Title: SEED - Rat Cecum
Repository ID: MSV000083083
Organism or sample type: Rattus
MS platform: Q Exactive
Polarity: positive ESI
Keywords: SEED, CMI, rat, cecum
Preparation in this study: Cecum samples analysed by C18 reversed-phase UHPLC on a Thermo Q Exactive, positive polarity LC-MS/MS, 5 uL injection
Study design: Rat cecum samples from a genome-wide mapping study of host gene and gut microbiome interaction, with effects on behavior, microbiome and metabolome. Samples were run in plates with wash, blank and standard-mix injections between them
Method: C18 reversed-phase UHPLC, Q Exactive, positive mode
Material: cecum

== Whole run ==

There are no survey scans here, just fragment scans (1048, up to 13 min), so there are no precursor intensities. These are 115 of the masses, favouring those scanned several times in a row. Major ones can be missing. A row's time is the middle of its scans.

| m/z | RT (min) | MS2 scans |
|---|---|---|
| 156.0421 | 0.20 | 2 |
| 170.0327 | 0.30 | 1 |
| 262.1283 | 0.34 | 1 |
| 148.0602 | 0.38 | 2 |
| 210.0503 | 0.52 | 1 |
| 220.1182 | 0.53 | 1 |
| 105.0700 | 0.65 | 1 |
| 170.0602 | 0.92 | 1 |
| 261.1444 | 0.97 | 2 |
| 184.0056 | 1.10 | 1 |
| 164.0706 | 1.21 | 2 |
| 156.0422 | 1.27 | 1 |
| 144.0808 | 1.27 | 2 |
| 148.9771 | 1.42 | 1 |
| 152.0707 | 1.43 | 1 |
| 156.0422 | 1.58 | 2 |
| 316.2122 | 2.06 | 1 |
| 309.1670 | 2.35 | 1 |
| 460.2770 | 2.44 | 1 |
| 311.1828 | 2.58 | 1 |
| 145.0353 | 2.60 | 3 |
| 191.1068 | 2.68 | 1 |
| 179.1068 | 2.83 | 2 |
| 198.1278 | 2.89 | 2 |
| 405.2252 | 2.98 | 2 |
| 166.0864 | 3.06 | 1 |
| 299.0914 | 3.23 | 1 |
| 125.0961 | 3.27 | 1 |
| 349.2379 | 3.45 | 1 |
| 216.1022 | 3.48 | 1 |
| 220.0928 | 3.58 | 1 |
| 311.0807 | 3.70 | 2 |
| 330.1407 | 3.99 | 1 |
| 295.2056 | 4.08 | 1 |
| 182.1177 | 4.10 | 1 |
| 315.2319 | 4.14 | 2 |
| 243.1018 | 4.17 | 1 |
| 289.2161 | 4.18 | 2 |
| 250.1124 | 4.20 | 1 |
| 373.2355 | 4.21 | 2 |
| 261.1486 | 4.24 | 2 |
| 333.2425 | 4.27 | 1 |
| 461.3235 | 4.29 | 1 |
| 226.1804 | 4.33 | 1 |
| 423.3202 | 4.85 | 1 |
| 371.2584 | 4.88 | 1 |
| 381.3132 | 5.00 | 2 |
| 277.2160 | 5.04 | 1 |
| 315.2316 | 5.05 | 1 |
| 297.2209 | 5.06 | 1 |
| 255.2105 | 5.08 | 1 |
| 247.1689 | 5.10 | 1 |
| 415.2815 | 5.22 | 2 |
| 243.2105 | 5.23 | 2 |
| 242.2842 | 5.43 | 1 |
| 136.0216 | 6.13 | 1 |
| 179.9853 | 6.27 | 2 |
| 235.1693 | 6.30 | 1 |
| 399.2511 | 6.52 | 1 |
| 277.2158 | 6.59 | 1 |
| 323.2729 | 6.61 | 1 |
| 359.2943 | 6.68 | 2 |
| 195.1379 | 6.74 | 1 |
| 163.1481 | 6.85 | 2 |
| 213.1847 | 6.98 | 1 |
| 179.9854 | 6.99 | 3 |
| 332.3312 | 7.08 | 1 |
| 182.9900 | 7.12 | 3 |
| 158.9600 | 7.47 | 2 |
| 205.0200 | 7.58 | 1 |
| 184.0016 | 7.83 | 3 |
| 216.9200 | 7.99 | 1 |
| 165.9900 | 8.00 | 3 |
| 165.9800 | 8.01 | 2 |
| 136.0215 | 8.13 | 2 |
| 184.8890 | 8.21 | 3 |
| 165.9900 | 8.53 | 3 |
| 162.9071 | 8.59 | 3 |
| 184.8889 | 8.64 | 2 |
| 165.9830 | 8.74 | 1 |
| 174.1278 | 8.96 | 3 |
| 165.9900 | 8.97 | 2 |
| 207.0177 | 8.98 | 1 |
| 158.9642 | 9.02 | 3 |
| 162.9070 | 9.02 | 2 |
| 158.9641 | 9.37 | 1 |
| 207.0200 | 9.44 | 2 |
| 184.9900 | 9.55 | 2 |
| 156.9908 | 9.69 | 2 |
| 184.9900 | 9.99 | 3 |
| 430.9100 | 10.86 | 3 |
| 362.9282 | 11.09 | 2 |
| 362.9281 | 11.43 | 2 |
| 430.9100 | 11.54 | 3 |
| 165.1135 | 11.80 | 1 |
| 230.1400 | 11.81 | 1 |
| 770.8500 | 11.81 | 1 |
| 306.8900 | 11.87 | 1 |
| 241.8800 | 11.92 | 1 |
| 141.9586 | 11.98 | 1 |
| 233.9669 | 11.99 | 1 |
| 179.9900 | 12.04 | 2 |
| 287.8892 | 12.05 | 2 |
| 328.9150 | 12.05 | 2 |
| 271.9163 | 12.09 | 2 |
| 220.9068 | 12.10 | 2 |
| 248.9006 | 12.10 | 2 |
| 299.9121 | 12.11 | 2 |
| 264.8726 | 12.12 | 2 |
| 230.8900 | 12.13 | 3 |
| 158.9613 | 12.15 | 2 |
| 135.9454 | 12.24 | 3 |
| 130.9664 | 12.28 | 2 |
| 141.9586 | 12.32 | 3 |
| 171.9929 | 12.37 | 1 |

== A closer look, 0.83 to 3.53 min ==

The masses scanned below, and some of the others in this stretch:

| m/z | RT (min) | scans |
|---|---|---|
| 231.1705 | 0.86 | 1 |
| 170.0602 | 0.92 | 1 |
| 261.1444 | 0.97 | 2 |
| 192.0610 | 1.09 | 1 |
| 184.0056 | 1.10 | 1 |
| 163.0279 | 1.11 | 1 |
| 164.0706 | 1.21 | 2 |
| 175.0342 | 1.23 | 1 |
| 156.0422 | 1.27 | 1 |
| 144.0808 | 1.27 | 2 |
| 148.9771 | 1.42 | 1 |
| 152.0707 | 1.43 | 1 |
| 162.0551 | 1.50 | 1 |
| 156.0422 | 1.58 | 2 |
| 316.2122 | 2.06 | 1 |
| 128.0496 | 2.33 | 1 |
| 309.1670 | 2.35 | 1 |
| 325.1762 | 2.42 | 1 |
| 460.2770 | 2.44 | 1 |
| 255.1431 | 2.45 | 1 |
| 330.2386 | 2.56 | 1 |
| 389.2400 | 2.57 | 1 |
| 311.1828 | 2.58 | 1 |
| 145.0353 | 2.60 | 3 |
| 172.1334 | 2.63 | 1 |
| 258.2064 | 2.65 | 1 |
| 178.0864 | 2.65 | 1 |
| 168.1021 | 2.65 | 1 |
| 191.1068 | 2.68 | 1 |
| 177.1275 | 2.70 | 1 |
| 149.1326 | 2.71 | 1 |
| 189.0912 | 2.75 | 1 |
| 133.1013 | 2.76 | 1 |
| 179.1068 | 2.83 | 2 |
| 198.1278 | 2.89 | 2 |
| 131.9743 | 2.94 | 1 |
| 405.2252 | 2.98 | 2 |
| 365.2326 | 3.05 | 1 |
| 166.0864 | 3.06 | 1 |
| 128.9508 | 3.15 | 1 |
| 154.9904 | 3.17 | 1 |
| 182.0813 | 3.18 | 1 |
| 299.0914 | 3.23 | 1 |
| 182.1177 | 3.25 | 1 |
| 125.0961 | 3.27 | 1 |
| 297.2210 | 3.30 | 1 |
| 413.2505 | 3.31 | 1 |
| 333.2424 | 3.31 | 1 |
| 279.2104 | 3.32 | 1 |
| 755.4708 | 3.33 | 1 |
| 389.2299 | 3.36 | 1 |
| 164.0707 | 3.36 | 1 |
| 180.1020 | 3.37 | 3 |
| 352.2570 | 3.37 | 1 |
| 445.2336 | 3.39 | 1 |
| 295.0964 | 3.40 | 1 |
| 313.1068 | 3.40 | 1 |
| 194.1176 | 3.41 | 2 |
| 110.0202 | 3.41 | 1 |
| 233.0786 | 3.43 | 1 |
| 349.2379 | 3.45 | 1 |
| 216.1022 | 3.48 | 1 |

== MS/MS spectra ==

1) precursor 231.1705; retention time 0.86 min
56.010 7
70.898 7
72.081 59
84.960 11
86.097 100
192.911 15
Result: C11H23N2O3+; most likely C11H22N2O3 as [M+H]+. No structure assigned. Class: Carboxylic acids and derivatives.
Fragment ions:
- 72.081 C4H10N+
- 86.097 C5H12N+
Chance of each structure for C11H22N2O3 [M+H]+:
- Valylleucine, CC(C)CC(NC(=O)C(N)C(C)C)C(=O)O: 0.18
- ValylIsoleucine, CCC(C)C(NC(=O)C(N)C(C)C)C(=O)O: 0.08
- something else: 0.74

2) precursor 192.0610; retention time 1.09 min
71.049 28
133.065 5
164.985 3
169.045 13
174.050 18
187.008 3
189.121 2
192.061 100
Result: Neutral losses: H2O to 174.050. No formula scored well. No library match.

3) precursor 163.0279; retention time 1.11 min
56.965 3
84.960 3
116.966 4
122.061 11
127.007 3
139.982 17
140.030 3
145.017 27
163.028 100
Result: Reads as inorganic or metal-containing ion. This scan alone may not settle the call.

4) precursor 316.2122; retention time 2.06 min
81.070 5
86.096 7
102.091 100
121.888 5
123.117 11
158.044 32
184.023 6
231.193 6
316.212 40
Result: C16H30NO5+; most likely C16H29NO5 as [M+H]+. No structure assigned. Class: Fatty Acyls.
Fragment ions:
- 81.070 C6H9+
- 86.096 C5H12N+
- 102.091 C5H12NO+
- 123.117 C9H15+
- 316.212 C16H30NO5+ precursor
Chance of each structure for C16H29NO5 [M+H]+:
- COC(=O)CCC(=O)OCCN1C(C)(C)CC(O)CC1(C)C: 0.10
- CC1(C)CC(OC(=O)CCCC(=O)O)CC(C)(C)N1CCO (in silico): 0.04
- COC(=O)CCC(=O)OC1CC(C)(C)N(CCO)C(C)(C)C1 (in silico): 0.04
- something else: 0.82

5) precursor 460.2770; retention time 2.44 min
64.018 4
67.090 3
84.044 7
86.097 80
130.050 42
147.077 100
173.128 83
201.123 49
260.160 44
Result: C20H38N5O7+; most likely C20H37N5O7 as [M+H]+. No structure assigned.
Fragment ions:
- 84.044 C4H6NO+
- 86.097 C5H12N+
- 130.050 C5H8NO3+
- 147.077 C5H11N2O3+
- 173.128 C8H17N2O2+
- 201.123 C9H17N2O3+
- 260.160 C11H22N3O4+

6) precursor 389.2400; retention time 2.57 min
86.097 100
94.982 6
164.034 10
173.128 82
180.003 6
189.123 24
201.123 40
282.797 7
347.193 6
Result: C17H33N4O6+; most likely C17H32N4O6 as [M+H]+. No structure assigned.
Fragment ions:
- 86.097 C5H12N+
- 164.034 C8H6NO3+
- 173.128 C8H17N2O2+
- 189.123 C8H17N2O3+
- 201.123 C9H17N2O3+
- 347.193 C14H27N4O6+
Chance of each structure for C17H32N4O6 [M+H]+:
- CC(C)CC(NC(=O)C(N)CO)C(=O)NC(CC(C)C)C(=O)NCC(=O)O (in silico): 0.12
- CCC(C)C(NC(=O)C(N)CO)C(=O)NC(CC(C)C)C(=O)NCC(=O)O (in silico): 0.03
- something else: 0.85

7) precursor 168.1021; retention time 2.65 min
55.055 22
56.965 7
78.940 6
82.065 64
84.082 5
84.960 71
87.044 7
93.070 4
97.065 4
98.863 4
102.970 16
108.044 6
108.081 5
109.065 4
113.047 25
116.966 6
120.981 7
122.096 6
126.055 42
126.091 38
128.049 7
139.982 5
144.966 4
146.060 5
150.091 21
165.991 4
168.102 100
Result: Ion formula C9H14NO2+; adduct and structure open.
Fragment ions:
- 55.055 C4H7+
- 82.065 C5H8N+
- 84.082 C5H10N+
- 87.044 C4H7O2+
- 93.070 C7H9+
- 97.065 C6H9O+
- 108.044 C6H6NO+
- 108.081 C7H10N+
- 109.065 C7H9O+
- 122.096 C8H12N+
- 126.055 C6H8NO2+
- 126.091 C7H12NO+
- 150.091 C9H12NO+
- 168.102 C9H14NO2+ precursor

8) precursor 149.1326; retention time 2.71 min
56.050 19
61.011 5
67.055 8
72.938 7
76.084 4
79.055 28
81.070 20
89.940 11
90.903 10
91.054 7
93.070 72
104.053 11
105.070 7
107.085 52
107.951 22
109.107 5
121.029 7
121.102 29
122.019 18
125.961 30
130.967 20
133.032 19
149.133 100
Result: C11H17+; most likely C11H18O as [M+H-H2O]+. No structure assigned. This scan alone may not settle the call.
Fragment ions:
- 67.055 C5H7+
- 79.055 C6H7+
- 81.070 C6H9+
- 91.054 C7H7+
- 93.070 C7H9+
- 105.070 C8H9+
- 107.085 C8H11+
- 121.102 C9H13+
- 149.133 C11H17+ precursor

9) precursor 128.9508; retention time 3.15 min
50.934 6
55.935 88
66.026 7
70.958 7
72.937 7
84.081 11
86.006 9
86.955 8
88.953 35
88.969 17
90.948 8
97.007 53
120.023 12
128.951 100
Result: Reads as inorganic or metal-containing ion.

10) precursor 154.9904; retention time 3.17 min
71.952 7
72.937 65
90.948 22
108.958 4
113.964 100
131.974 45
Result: Reads as inorganic or metal-containing ion.

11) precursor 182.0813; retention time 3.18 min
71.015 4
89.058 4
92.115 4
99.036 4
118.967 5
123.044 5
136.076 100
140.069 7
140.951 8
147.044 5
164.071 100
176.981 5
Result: C9H12NO3+; most likely C9H11NO3 as [M+H]+. No structure assigned.
Fragment ions:
- 123.044 C7H7O2+
- 136.076 C8H10NO+
- 147.044 C9H7O2+
- 164.071 C9H10NO2+
Chance of each structure for C9H11NO3 [M+H]+:
- Tyrosine, NC(Cc1ccc(O)cc1)C(=O)O: 0.13
- something else: 0.87

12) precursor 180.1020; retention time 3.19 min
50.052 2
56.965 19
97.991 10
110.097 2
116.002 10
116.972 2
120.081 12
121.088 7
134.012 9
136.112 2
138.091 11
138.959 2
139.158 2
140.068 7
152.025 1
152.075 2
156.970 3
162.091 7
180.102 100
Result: Ion formula C10H14NO2+; adduct and structure open.

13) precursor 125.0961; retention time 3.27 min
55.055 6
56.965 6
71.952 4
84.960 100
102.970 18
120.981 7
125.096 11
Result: Ion formula probably C8H13O+. Another ion of the same compound would help confirm this. Much of the strong signal is not assigned to this ion.

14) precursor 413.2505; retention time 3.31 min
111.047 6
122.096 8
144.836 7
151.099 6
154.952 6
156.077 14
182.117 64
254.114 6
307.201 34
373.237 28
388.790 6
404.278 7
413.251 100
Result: Small ions: 156.077 C6H10N3O2+, 122.096 C8H12N+. No formula scored well. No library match.

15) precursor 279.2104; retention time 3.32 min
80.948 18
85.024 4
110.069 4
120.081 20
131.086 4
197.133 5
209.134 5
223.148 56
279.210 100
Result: Neutral losses: C4H8 to 223.148. Small ions: 131.086 C10H11+. No formula scored well. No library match.

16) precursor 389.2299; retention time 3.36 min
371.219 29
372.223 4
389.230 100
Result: [M+Na]+ of C21H34O5; best candidate, uncertain: Arbaprostil, CCCCCC(C)(O)C=CC1C(O)CC(=O)C1CC=CCCCC(=O)O. Class: Fatty Acyls.
Fragment ions:
- 371.219 C21H32NaO4+
- 389.230 C21H34NaO5+ precursor
Chance of each structure for C21H34O5 [M+Na]+:
- Arbaprostil, CCCCCC(C)(O)C=CC1C(O)CC(=O)C1CC=CCCCC(=O)O: 0.65
- Prostaglandin E2 methyl ester, CCCCCC(O)C=CC1C(O)CC(=O)C1CC=CCCCC(=O)OC: 0.04
- CCCCCC(O)C=CC1C(CCCCCCC(=O)O)=C(C=O)CC1O: 0.03
- something else: 0.28

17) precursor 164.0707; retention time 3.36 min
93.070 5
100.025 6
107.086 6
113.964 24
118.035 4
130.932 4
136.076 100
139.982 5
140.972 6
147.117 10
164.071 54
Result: Ion formula probably C9H10NO2+.
Fragment ions:
- 93.070 C7H9+
- 136.076 C8H10NO+
- 164.071 C9H10NO2+ precursor
Chance of each structure for C9H11NO3 [M+H-H2O]+:
- Tyrosine, NC(Cc1ccc(O)cc1)C(=O)O: 0.12
- something else: 0.88

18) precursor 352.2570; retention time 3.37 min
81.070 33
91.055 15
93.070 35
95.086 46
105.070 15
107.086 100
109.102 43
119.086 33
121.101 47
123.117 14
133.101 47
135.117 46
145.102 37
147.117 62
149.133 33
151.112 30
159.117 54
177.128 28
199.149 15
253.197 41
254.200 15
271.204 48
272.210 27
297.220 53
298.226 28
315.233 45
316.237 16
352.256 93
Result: Neutral losses: 3 H2O to 298.226. Small ions: 149.133 C11H17+, 147.117 C11H15+, 145.102 C11H13+, 135.117 C10H15+, 133.101 C10H13+, 123.117 C9H15+, 121.101 C9H13+, 109.102 C8H13+, 107.086 C8H11+, 105.070 C8H9+, 95.086 C7H11+, 93.070 C7H9+, 91.055 C7H7+, 81.070 C6H9+. No formula scored well. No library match.

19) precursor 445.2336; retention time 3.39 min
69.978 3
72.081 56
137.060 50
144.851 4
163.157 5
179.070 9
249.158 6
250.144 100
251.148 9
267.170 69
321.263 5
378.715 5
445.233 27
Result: [M+H]+ of C24H32N2O6; best candidate, uncertain: JBIR-94, COc1cc(CCC(=O)NCCCCNC(=O)CCc2ccc(O)c(OC)c2)ccc1O. Class: Phenols.
Fragment ions:
- 72.081 C4H10N+
- 137.060 C8H9O2+
- 179.070 C10H11O3+
- 250.144 C14H20NO3+
- 267.170 C14H23N2O3+
- 445.233 C24H33N2O6+ precursor
Chance of each structure for C24H32N2O6 [M+H]+:
- JBIR-94, COc1cc(CCC(=O)NCCCCNC(=O)CCc2ccc(O)c(OC)c2)ccc1O: 0.70
- something else: 0.30

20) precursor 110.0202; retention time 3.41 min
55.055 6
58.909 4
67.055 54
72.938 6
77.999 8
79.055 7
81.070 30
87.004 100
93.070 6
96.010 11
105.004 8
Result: Reads as inorganic or metal-containing ion. This scan alone may not settle the call.

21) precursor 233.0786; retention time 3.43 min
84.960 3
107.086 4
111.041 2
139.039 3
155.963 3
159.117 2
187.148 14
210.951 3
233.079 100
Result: Ion formula C11H14NaO4+; adduct and structure open. This scan alone may not settle the call.

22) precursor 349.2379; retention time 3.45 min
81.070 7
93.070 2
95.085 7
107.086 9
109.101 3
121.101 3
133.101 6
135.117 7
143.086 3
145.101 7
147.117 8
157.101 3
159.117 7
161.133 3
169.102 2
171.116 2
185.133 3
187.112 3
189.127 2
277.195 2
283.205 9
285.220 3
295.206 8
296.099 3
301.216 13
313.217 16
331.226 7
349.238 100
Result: [M+H]+ of C21H32O4; best candidate, uncertain: Alfadolone, CC12CC(=O)C3C(CCC4CC(O)CCC43C)C1CCC2C(=O)CO.
Fragment ions:
- 81.070 C6H9+
- 93.070 C7H9+
- 95.085 C7H11+
- 107.086 C8H11+
- 109.101 C8H13+
- 121.101 C9H13+
- 133.101 C10H13+
- 135.117 C10H15+
- 143.086 C11H11+
- 145.101 C11H13+
- 147.117 C11H15+
- 157.101 C12H13+
- 159.117 C12H15+
- 161.133 C12H17+
- 169.102 C13H13+
- 171.116 C13H15+
- 185.133 C14H17+
- 187.112 C13H15O+
- 189.127 C13H17O+
- 277.195 C21H25+
- 295.206 C21H27O+
- 301.216 C20H29O2+
- 313.217 C21H29O2+
- 331.226 C21H31O3+
- 349.238 C21H33O4+ precursor
Chance of each structure for C21H32O4 [M+H]+:
- Alfadolone, CC12CC(=O)C3C(CCC4CC(O)CCC43C)C1CCC2C(=O)CO: 0.60
- CC(=O)C1(O)CCC2C3CCC4CC(O)CCC4(C)C3C(=O)CC21C: 0.07
- CC12CCCCC1CCC1C2C2CC3(C(O)O2)C(C(=O)CO)CCC13: 0.05
- CC12CCC(O)CC1CCC1C2C(=O)CC2(C)C1CCC(=O)C2(C)O: 0.04
- something else: 0.24

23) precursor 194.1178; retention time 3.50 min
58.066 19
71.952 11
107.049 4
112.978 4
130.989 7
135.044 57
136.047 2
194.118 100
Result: C11H16NO2+; most likely C11H16NO2 as [M]+. No structure assigned.
Fragment ions:
- 58.066 C3H8N+
- 107.049 C7H7O+
- 135.044 C8H7O2+
- 194.118 C11H16NO2+ precursor
Chance of each structure for C11H16NO2 [M]+:
- (4-carboxyphenyl)methyl-trimethylazanium, C[N+](C)(C)Cc1ccc(C(=O)O)cc1: 0.48
- (3-carboxyphenyl)methyl-trimethylazanium, C[N+](C)(C)Cc1cccc(C(=O)O)c1: 0.03
- something else: 0.49

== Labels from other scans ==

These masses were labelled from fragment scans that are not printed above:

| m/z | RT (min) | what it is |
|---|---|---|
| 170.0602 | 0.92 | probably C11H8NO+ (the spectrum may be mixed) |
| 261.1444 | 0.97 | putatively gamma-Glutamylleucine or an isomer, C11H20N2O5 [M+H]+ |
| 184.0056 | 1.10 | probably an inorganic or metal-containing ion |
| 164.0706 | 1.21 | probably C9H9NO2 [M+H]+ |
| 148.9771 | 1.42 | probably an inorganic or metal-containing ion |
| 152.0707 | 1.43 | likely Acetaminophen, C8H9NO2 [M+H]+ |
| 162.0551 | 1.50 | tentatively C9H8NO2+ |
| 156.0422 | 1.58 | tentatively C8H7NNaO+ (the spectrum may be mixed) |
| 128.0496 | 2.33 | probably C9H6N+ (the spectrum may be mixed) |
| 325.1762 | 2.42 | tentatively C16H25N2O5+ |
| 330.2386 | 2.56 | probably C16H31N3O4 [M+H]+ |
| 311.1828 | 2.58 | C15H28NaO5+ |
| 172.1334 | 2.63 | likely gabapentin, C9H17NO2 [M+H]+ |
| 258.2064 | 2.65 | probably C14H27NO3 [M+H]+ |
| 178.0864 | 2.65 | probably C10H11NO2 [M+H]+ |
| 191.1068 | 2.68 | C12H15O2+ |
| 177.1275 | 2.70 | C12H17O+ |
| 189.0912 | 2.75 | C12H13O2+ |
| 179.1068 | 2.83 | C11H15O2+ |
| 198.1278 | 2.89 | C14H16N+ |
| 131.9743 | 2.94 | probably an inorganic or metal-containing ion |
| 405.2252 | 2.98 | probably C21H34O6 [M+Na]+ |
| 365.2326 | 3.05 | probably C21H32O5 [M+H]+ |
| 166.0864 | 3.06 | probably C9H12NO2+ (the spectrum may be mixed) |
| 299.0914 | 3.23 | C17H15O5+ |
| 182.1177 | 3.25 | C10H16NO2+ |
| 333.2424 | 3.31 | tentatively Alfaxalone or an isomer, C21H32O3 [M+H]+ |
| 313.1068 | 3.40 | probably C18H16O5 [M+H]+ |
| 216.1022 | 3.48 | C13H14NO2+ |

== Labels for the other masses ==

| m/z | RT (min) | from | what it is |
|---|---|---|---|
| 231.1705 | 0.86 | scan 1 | probably C11H22N2O3 [M+H]+ |
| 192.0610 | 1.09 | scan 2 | unlabelled |
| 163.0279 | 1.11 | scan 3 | probably an inorganic or metal-containing ion |
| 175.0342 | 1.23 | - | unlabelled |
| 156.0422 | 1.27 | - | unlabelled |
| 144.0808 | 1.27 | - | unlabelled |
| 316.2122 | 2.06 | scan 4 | probably C16H29NO5 [M+H]+ |
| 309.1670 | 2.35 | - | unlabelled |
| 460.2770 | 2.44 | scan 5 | probably C20H37N5O7 [M+H]+ |
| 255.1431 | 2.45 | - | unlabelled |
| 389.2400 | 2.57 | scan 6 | probably C17H32N4O6 [M+H]+ |
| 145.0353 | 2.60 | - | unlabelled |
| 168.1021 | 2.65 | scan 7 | C9H14NO2+ |
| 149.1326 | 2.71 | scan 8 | probably C11H18O [M+H-H2O]+ |
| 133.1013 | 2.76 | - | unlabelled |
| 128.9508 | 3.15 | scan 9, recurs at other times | probably an inorganic or metal-containing ion (perhaps background, or a peak's tail) |
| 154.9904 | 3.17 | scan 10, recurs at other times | probably an inorganic or metal-containing ion (perhaps background, or a peak's tail) |
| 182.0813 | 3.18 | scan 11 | probably C9H11NO3 [M+H]+ |
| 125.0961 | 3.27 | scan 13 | tentatively C8H13O+ (the spectrum may be mixed) |
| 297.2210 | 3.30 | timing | probably [M+H-2H2O]+ of the molecule that gives 333.2424 (tentatively Alfaxalone or an isomer) |
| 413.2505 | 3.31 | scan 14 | unlabelled |
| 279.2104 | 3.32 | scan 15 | unlabelled |
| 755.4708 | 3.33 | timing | probably [2M+Na]+ of the molecule that gives 389.2299 (tentatively Arbaprostil) |
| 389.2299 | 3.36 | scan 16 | tentatively Arbaprostil, C21H34O5 [M+Na]+ |
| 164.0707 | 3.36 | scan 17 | tentatively C9H10NO2+ |
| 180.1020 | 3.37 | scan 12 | probably C10H14NO2+ |
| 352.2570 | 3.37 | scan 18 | unlabelled |
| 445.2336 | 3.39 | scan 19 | tentatively JBIR-94, C24H32N2O6 [M+H]+ |
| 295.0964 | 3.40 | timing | probably [M+H-H2O]+ of the molecule that gives 313.1068 (C18H16O5) |
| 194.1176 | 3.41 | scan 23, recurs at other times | probably C11H16NO2 [M]+ (perhaps background, or a peak's tail) |
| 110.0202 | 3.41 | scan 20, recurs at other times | probably an inorganic or metal-containing ion (perhaps background, or a peak's tail) |
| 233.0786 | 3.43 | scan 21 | probably C11H14NaO4+ |
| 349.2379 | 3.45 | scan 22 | tentatively Alfadolone, C21H32O4 [M+H]+ |

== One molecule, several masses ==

- At 3.31 min, 2 masses probably come from one molecule, tentatively Alfaxalone or an isomer (C21H32O3): 333.2424 [M+H]+ and 297.2210 [M+H-2H2O]+.
- At 3.36 min, 2 masses probably come from one molecule, tentatively Arbaprostil (C21H34O5): 389.2299 [M+Na]+ and 755.4708 [2M+Na]+.
- At 3.40 min, 2 masses probably come from one molecule, C18H16O5: 313.1068 [M+H]+ and 295.0964 [M+H-H2O]+.